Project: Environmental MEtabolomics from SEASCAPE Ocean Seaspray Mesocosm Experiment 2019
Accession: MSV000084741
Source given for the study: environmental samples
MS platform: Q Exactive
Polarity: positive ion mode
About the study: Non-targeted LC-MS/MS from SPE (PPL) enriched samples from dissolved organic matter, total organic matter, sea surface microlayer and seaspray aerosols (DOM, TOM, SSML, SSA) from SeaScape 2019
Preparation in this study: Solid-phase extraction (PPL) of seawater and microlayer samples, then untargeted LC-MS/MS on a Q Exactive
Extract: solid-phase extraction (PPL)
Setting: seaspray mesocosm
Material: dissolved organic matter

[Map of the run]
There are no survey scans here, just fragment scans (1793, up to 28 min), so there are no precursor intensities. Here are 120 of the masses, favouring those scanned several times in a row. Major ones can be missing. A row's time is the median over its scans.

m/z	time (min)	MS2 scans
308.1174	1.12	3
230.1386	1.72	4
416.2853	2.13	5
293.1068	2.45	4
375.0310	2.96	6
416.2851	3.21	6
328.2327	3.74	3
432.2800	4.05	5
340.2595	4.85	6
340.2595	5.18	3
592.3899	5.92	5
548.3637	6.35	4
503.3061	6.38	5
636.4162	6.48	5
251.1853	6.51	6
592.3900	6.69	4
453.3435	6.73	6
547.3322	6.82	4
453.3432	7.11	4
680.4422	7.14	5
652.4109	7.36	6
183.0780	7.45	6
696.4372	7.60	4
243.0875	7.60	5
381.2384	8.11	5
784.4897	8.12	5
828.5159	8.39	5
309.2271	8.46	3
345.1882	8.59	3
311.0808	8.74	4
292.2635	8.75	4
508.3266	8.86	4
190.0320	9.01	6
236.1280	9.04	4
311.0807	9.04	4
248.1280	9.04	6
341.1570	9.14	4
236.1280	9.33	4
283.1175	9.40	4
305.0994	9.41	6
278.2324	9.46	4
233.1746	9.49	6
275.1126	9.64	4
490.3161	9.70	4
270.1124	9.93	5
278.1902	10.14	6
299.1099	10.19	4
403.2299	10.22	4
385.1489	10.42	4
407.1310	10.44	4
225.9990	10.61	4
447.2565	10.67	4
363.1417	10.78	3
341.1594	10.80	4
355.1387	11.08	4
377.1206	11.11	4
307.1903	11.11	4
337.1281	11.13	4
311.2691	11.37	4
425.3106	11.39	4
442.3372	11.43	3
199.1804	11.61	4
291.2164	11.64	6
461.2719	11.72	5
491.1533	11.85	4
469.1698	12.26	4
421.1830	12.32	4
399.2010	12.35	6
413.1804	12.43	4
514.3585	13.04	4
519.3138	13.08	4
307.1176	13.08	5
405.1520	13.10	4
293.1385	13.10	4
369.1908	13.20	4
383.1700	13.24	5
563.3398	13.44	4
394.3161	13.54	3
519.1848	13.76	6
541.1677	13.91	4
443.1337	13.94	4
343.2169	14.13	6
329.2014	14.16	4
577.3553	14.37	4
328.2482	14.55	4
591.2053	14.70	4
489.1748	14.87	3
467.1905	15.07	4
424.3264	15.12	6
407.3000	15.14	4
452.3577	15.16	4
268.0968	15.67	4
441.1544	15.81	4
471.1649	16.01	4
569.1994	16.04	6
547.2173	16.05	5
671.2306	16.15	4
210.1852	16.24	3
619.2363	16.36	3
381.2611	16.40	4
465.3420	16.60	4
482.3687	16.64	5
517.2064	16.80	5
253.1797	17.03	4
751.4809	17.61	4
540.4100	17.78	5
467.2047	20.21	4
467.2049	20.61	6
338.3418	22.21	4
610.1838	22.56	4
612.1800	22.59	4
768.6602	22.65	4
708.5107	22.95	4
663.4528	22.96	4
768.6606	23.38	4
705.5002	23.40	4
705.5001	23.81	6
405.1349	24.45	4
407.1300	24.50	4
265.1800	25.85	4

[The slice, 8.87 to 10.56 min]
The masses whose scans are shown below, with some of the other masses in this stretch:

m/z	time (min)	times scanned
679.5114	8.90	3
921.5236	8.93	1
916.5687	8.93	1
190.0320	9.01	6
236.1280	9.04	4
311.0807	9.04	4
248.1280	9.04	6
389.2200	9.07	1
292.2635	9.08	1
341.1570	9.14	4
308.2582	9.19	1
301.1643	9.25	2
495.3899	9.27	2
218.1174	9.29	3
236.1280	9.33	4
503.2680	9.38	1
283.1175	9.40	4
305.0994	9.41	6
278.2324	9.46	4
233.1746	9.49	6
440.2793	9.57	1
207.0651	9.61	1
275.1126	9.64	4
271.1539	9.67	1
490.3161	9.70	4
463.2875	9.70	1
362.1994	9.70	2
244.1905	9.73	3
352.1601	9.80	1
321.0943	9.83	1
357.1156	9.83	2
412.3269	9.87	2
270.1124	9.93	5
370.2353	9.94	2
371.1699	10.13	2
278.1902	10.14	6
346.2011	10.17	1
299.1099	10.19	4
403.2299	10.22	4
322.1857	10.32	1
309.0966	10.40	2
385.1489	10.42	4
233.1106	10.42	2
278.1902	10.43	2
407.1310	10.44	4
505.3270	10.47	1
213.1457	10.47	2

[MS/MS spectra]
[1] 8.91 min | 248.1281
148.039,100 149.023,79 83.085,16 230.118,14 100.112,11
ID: [M+H]+ of C14H17NO3, probably 2-(cyclohexylcarbamoyl)benzoic acid, O=C(O)c1ccccc1C(=O)NC1CCCCC1. (p = 0.76).
Ranked candidates for C14H17NO3 [M+H]+:
76% 2-(cyclohexylcarbamoyl)benzoic acid, O=C(O)c1ccccc1C(=O)NC1CCCCC1
24% not listed
Peak formulas, by exact mass:
83.085 C6H11+
100.112 C6H14N+
148.039 C8H6NO2+
149.023 C8H5O3+ loss of C6H13N
230.118 C14H16NO2+ loss of H2O

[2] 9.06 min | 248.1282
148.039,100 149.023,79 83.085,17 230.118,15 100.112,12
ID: [M+H]+ of C14H17NO3, probably 2-(cyclohexylcarbamoyl)benzoic acid, O=C(O)c1ccccc1C(=O)NC1CCCCC1. (p = 0.76).
Ranked candidates for C14H17NO3 [M+H]+:
76% 2-(cyclohexylcarbamoyl)benzoic acid, O=C(O)c1ccccc1C(=O)NC1CCCCC1
24% not listed
Peak formulas, by exact mass:
83.085 C6H11+
100.112 C6H14N+
148.039 C8H6NO2+
149.023 C8H5O3+ loss of C6H13N
230.118 C14H16NO2+ loss of H2O

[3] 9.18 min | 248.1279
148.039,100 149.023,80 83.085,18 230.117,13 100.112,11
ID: [M+H]+ of C14H17NO3, probably 2-(cyclohexylcarbamoyl)benzoic acid, O=C(O)c1ccccc1C(=O)NC1CCCCC1. (p = 0.76).
Ranked candidates for C14H17NO3 [M+H]+:
76% 2-(cyclohexylcarbamoyl)benzoic acid, O=C(O)c1ccccc1C(=O)NC1CCCCC1
24% not listed
Peak formulas, by exact mass:
83.085 C6H11+
100.112 C6H14N+
148.039 C8H6NO2+
149.023 C8H5O3+ loss of C6H13N
230.117 C14H16NO2+ loss of H2O

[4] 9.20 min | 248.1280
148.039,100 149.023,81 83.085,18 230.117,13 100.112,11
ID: [M+H]+ of C14H17NO3, probably 2-(cyclohexylcarbamoyl)benzoic acid, O=C(O)c1ccccc1C(=O)NC1CCCCC1. (p = 0.76).
Ranked candidates for C14H17NO3 [M+H]+:
76% 2-(cyclohexylcarbamoyl)benzoic acid, O=C(O)c1ccccc1C(=O)NC1CCCCC1
24% not listed
Peak formulas, by exact mass:
83.085 C6H11+
100.112 C6H14N+
148.039 C8H6NO2+
149.023 C8H5O3+ loss of C6H13N
230.117 C14H16NO2+ loss of H2O

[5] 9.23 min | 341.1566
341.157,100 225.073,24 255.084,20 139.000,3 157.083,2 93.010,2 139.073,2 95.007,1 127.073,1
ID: Likely formula C15H26O7 ([M+Na]+, ion C15H26NaO7+). (p = 0.99).
Ranked candidates for C15H26O7 [M+Na]+:
11% CCC(CO)(CO)COC(=O)C=CC(=O)OCC(C)(C)CO (in silico)
89% not listed
Peak formulas, by exact mass:
127.073 C5H12NaO2+
139.000 C4H4NaO4+
139.073 C6H12NaO2+
157.083 C6H14NaO3+
225.073 C9H14NaO5+
255.084 C10H16NaO6+ loss of C5H10O
341.157 precursor

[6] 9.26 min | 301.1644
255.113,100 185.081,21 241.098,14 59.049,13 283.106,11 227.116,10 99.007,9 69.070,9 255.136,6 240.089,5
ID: Best ion formula, uncertain: C15H25O6+. This scan alone may not settle the call. Much of the strong signal is not assigned to this ion.

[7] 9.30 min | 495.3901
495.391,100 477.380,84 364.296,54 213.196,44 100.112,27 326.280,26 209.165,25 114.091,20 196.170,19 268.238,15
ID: Likely formula C27H50N4O4 ([M+H]+, ion C27H51N4O4+). (p = 0.88). Class: Lactams.
Peak formulas, by exact mass:
100.112 C6H14N+
114.091 C6H12NO+
196.170 C12H22NO+
209.165 C12H21N2O+
213.196 C12H25N2O+
268.238 C15H30N3O+
326.280 C18H36N3O2+
364.296 C21H38N3O2+
477.380 C27H49N4O3+ loss of H2O
495.391 precursor

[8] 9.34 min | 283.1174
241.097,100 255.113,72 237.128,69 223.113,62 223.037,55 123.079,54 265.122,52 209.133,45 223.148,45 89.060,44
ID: Best ion formula, uncertain: C14H19O6+. This scan alone may not settle the call.

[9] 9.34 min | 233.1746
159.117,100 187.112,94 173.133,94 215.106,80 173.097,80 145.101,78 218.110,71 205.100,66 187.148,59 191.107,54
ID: No confident formula. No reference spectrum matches.

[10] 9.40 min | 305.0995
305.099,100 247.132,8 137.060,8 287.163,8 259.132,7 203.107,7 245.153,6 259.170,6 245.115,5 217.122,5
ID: Best ion formula, uncertain: C14H18NaO6+. This scan alone may not settle the call.

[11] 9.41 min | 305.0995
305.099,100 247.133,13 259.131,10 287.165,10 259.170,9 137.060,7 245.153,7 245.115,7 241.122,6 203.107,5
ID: Best ion formula, uncertain: C14H18NaO6+. This scan alone may not settle the call.

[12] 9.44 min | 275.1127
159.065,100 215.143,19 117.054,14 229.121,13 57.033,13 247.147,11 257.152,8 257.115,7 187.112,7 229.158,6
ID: Best ion formula, uncertain: C12H19O7+. (p = 0.57).
Ranked candidates for C12H18O7 [M+H]+:
9% 2,3-diacetyloxypropyl 4-oxopentanoate, CC(=O)CCC(=O)OCC(COC(C)=O)OC(C)=O
8% CC(=O)CCC(=O)OC(COC(C)=O)COC(C)=O (in silico)
83% not listed
Peak formulas, by exact mass:
57.033 C3H5O+
117.054 C5H9O3+
159.065 C7H11O4+

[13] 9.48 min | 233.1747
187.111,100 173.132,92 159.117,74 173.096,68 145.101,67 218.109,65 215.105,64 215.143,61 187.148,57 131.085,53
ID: No confident formula. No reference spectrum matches.

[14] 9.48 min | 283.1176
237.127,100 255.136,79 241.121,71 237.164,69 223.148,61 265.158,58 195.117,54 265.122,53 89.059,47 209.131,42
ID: Best ion formula, uncertain: C14H19O6+. This scan alone may not settle the call.

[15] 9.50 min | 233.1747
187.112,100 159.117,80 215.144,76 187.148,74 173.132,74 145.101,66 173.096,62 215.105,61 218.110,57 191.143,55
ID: Best ion formula, uncertain: C12H25O4+. This spectrum alone may not be enough to confirm it.

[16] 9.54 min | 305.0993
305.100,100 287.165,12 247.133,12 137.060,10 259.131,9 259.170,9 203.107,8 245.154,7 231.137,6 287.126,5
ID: Best ion formula, uncertain: C14H18NaO6+. This scan alone may not settle the call.

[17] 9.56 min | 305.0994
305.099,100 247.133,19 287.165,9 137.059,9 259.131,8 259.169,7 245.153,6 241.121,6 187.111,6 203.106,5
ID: Best ion formula, uncertain: C14H18NaO6+. This scan alone may not settle the call.

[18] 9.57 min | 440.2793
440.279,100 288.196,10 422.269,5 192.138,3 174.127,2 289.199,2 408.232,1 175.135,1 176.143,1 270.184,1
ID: Composition C27H38NO4+; not identified further. (p = 0.93).
Ranked candidates for C27H37NO4 [M+H]+:
7% CC12CCCC3(CO3)C1CC1C(C2)OC(=O)C1CN1CCC(O)(Cc2ccccc2)CC1
3% CC1CC2CN3C(CCC4(C)C5(C)CC(=O)OC34CC3(C)C4C=CC(=O)C4CCC35)(C1)O2 (in silico)
90% not listed
Peak formulas, by exact mass:
174.127 C12H16N+
176.143 C12H18N+
192.138 C12H18NO+
270.184 C18H24NO+
288.196 C18H26NO2+
422.269 C27H36NO3+ loss of H2O
440.279 precursor

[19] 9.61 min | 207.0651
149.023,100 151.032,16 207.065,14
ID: Composition C11H11O4+; not identified further. (p = 1.00).
Peak formulas, by exact mass:
149.023 C8H5O3+ loss of C3H6O
207.065 precursor

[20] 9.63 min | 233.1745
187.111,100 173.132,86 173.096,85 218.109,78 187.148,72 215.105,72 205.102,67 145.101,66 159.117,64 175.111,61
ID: No confident formula. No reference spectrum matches.

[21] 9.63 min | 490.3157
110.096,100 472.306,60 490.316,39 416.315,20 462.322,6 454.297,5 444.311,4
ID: Composition C28H44NO6+; not identified further. (p = 1.00).
Peak formulas, by exact mass:
110.096 C7H12N+
416.315 C26H42NO3+ loss of C2H2O3
444.311 C27H42NO4+ loss of CH2O2
462.322 C27H44NO5+ loss of CO
472.306 C28H42NO5+ loss of H2O
490.316 precursor

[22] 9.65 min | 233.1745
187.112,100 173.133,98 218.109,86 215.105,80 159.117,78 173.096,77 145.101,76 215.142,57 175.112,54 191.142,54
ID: No confident formula. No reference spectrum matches.

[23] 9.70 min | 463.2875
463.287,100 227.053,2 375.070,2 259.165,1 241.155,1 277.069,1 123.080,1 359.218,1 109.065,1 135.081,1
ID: Likely formula C21H44O9 ([M+Na]+, ion C21H44NaO9+). This ion alone may not settle the call. (p = 0.92).
Peak formulas, by exact mass:
109.065 C7H9O+
123.080 C8H11O+
135.081 C9H11O+
463.287 precursor

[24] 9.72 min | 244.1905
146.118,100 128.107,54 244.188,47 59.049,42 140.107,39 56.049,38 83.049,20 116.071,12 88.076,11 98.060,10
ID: Tentatively CC(C)(O)CON1C(C)(C)CC(=O)CC1(C)C (C13H25NO3, [M+H]+). (p = 0.63).
Ranked candidates for C13H25NO3 [M+H]+:
63% CC(C)(O)CON1C(C)(C)CC(=O)CC1(C)C
7% CC(C)(O)CON1CCC(=O)C(C)(C)C1(C)C
30% not listed
Peak formulas, by exact mass:
56.049 C3H6N+
59.049 C3H7O+
83.049 C5H7O+
88.076 C4H10NO+
98.060 C5H8NO+
116.071 C5H10NO2+
128.107 C7H14NO+
140.107 C8H14NO+
146.118 C7H16NO2+ loss of C6H10O
244.188 precursor

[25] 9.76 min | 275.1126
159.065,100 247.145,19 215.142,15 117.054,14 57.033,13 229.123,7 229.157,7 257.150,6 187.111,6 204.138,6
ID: Best ion formula, uncertain: C12H19O7+. Possibly formed in the source. (p = 0.57).
Peak formulas, by exact mass:
57.033 C3H5O+
117.054 C5H9O3+
159.065 C7H11O4+

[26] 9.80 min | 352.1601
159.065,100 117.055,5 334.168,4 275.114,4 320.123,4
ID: Likely formula C14H22O9 ([M+NH4]+, ion C14H26NO9+). (p = 0.99).
Ranked candidates for C14H22O9 [M+NH4]+:
45% [2-acetyloxy-3-(2,3-diacetyloxypropoxy)propyl] acetate, CC(=O)OCC(COCC(COC(C)=O)OC(C)=O)OC(C)=O
13% CC(=O)OCC(COC(C)=O)OC(COC(C)=O)COC(C)=O
9% CC(=O)OCC(COC(C)=O)OCC(COC(C)=O)OC(C)=O
33% not listed
Peak formulas, by exact mass:
117.055 C5H9O3+
159.065 C7H11O4+

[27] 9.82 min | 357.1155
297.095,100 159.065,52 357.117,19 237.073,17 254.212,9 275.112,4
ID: Elutes with scan 26, and together they fit one molecule, C14H22O9, as [M+NH4]+ there and [M+Na]+ here. The ion is then C14H22NaO9+.
Ranked candidates for C14H22O9 [M+Na]+:
43% [2-acetyloxy-3-(2,3-diacetyloxypropoxy)propyl] acetate, CC(=O)OCC(COCC(COC(C)=O)OC(C)=O)OC(C)=O
13% CC(=O)OCC(COC(C)=O)OCC(COC(C)=O)OC(C)=O
9% CC(=O)OCC(COC(C)=O)OC(COC(C)=O)COC(C)=O
35% not listed
Peak formulas, by exact mass:
159.065 C7H11O4+
237.073 C10H14NaO5+
275.112 C12H19O7+ loss of C2H3NaO2
297.095 C12H18NaO7+ loss of C2H4O2
357.117 precursor

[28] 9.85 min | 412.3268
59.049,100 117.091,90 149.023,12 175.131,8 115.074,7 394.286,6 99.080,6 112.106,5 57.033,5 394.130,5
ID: Likely formula C20H42O7 ([M+NH4]+, ion C20H46NO7+). (p = 0.98). Class: Organooxygen compounds.
Ranked candidates for C20H42O7 [M+NH4]+:
24% CCOC(C)COC(C)COC(C)COC(C)COC(C)COC(C)CO
20% CCOCC(C)OCC(C)OCC(C)OCC(C)OCC(C)OCC(C)O
56% not listed
Peak formulas, by exact mass:
57.033 C3H5O+
59.049 C3H7O+
99.080 C6H11O+
115.074 C6H11O2+
117.091 C6H13O2+

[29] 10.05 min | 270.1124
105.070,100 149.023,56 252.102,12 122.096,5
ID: Likely formula C16H15NO3 ([M+H]+, ion C16H16NO3+). (p = 1.00). Class: Benzene and substituted derivatives.
Ranked candidates for C16H15NO3 [M+H]+:
48% N-Phenethyl-phthalamic acid, O=C(O)c1ccccc1C(=O)NCCc1ccccc1
52% not listed
Peak formulas, by exact mass:
105.070 C8H9+
122.096 C8H12N+
149.023 C8H5O3+
252.102 C16H14NO2+ loss of H2O

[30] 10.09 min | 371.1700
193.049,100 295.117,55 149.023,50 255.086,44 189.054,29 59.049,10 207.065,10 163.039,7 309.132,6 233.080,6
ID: Likely formula C18H26O8 ([M+H]+, ion C18H27O8+). (p = 0.97). Class: Benzene and substituted derivatives.
Peak formulas, by exact mass:
59.049 C3H7O+
149.023 C8H5O3+
163.039 C9H7O3+
189.054 C11H9O3+
193.049 C10H9O4+
207.065 C11H11O4+
255.086 C12H15O6+
295.117 C15H19O6+ loss of C3H8O2
309.132 C16H21O6+ loss of C2H6O2

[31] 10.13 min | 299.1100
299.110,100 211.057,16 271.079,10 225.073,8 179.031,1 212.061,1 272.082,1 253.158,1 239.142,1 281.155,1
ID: Best structure, with high confidence: Triethyl citrate, CCOC(=O)CC(O)(CC(=O)OCC)C(=O)OCC (C12H20O7, [M+Na]+). (p = 0.92).
Ranked candidates for C12H20O7 [M+Na]+:
92% Triethyl citrate, CCOC(=O)CC(O)(CC(=O)OCC)C(=O)OCC
8% not listed
Peak formulas, by exact mass:
179.031 C7H8NaO4+
211.057 C8H12NaO5+ loss of C4H8O2
225.073 C9H14NaO5+ loss of C3H6O2
271.079 C10H16NaO7+ loss of C2H4
299.110 precursor

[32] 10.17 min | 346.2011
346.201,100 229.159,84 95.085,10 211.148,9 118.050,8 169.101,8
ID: Composition C20H28NO4+; not identified further. (p = 1.00).
Peak formulas, by exact mass:
95.085 C7H11+
118.050 C4H8NO3+
169.101 C13H13+
211.148 C16H19+
229.159 C16H21O+
346.201 precursor

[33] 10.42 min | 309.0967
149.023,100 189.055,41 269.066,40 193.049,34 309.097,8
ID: Composition C15H17O7+; not identified further. (p = 0.99).
Peak formulas, by exact mass:
149.023 C8H5O3+
189.055 C11H9O3+
193.049 C10H9O4+
269.066 C12H13O7+ loss of C3H4
309.097 precursor

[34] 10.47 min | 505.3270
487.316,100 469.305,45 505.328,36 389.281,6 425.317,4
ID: Likely formula C28H44N2O6 ([M+H]+, ion C28H45N2O6+). (p = 0.92).
Peak formulas, by exact mass:
425.317 C27H41N2O2+ loss of CH4O4
469.305 C28H41N2O4+ loss of 2 H2O
487.316 C28H43N2O5+ loss of H2O
505.328 precursor

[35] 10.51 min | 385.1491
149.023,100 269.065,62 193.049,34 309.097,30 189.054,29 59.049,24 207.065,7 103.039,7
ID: Likely formula C18H24O9 ([M+H]+, ion C18H25O9+). (p = 0.94).
Peak formulas, by exact mass:
59.049 C3H7O+
103.039 C4H7O3+
149.023 C8H5O3+
189.054 C11H9O3+
193.049 C10H9O4+
207.065 C11H11O4+
269.065 C12H13O7+
309.097 C15H17O7+ loss of C3H8O2

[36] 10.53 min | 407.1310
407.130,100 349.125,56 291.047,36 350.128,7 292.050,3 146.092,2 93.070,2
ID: Comes out with scan 35, and together they fit one molecule, C18H24O9, as [M+H]+ there and [M+Na]+ here. That would make the ion C18H24NaO9+.
Peak formulas, by exact mass:
93.070 C7H9+
291.047 C12H12NaO7+
349.125 C16H22NaO7+ loss of C2H2O2
407.130 precursor

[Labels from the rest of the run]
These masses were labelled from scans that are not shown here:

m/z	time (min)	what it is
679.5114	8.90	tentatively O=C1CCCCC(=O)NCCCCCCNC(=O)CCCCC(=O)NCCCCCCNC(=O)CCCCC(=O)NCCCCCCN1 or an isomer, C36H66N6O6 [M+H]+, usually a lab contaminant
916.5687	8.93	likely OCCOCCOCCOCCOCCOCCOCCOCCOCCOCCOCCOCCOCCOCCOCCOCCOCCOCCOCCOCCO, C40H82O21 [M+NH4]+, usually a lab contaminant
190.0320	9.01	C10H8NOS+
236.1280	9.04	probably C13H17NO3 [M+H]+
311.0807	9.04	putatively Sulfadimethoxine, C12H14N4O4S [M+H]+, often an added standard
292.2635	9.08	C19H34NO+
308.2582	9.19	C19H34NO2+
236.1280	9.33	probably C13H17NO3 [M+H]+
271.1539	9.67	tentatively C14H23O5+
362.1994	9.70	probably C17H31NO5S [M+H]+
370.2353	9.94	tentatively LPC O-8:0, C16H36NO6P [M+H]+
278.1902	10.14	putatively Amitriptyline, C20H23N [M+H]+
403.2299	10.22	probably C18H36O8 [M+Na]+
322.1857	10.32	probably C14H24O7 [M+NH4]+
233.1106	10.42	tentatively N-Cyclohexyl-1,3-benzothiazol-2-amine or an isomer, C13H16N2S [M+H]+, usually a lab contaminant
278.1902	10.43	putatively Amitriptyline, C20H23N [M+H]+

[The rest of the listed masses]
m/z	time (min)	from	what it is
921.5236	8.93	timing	probably [M+Na]+ of the molecule that gives 916.5687 (C40H82O21), usually a lab contaminant
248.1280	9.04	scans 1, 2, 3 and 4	likely 2-(cyclohexylcarbamoyl)benzoic acid, C14H17NO3 [M+H]+
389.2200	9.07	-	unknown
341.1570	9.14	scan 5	probably C15H26O7 [M+Na]+
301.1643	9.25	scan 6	tentatively C15H25O6+ (the spectrum may be mixed)
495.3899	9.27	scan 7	probably C27H50N4O4 [M+H]+
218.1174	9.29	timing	probably [M+H-H2O]+ of the molecule that gives 236.1280 (C13H17NO3)
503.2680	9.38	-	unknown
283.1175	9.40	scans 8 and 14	tentatively C14H19O6+
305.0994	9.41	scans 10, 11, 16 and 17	tentatively C14H18NaO6+
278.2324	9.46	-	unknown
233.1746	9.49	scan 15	tentatively C12H25O4+
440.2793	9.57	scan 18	C27H38NO4+
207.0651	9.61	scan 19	C11H11O4+
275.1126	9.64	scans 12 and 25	tentatively C12H19O7+
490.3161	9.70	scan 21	C28H44NO6+
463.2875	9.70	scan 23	probably C21H44O9 [M+Na]+
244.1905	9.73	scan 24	tentatively CC(C)(O)CON1C(C)(C)CC(=O)CC1(C)C, C13H25NO3 [M+H]+, usually a lab contaminant
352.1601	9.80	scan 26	probably C14H22O9 [M+NH4]+
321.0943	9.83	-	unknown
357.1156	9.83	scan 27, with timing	probably [M+Na]+ of the molecule that gives 352.1601 (C14H22O9)
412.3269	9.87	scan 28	probably C20H42O7 [M+NH4]+
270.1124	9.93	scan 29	probably C16H15NO3 [M+H]+
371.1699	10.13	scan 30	probably C18H26O8 [M+H]+
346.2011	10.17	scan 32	C20H28NO4+
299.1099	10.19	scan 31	Triethyl citrate, C12H20O7 [M+Na]+, usually a lab contaminant
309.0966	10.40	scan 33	C15H17O7+
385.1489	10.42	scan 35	probably C18H24O9 [M+H]+
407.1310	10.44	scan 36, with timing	probably [M+Na]+ of the molecule that gives 385.1489 (C18H24O9)
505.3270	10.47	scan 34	probably C28H44N2O6 [M+H]+
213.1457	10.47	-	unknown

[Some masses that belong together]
- At 8.93 min, 2 masses probably come from one molecule, likely OCCOCCOCCOCCOCCOCCOCCOCCOCCOCCOCCOCCOCCOCCOCCOCCOCCOCCOCCOCCO (C40H82O21), usually a lab contaminant: 916.5687 [M+NH4]+ and 921.5236 [M+Na]+.
- At 9.33 min, 2 masses probably come from one molecule, C13H17NO3: 236.1280 [M+H]+ and 218.1174 [M+H-H2O]+.
- At 9.80 min, 2 masses probably come from one molecule, C14H22O9: 352.1601 [M+NH4]+ and 357.1156 [M+Na]+.
- At 10.42 min, 2 masses probably come from one molecule, C18H24O9: 385.1489 [M+H]+ and 407.1310 [M+Na]+.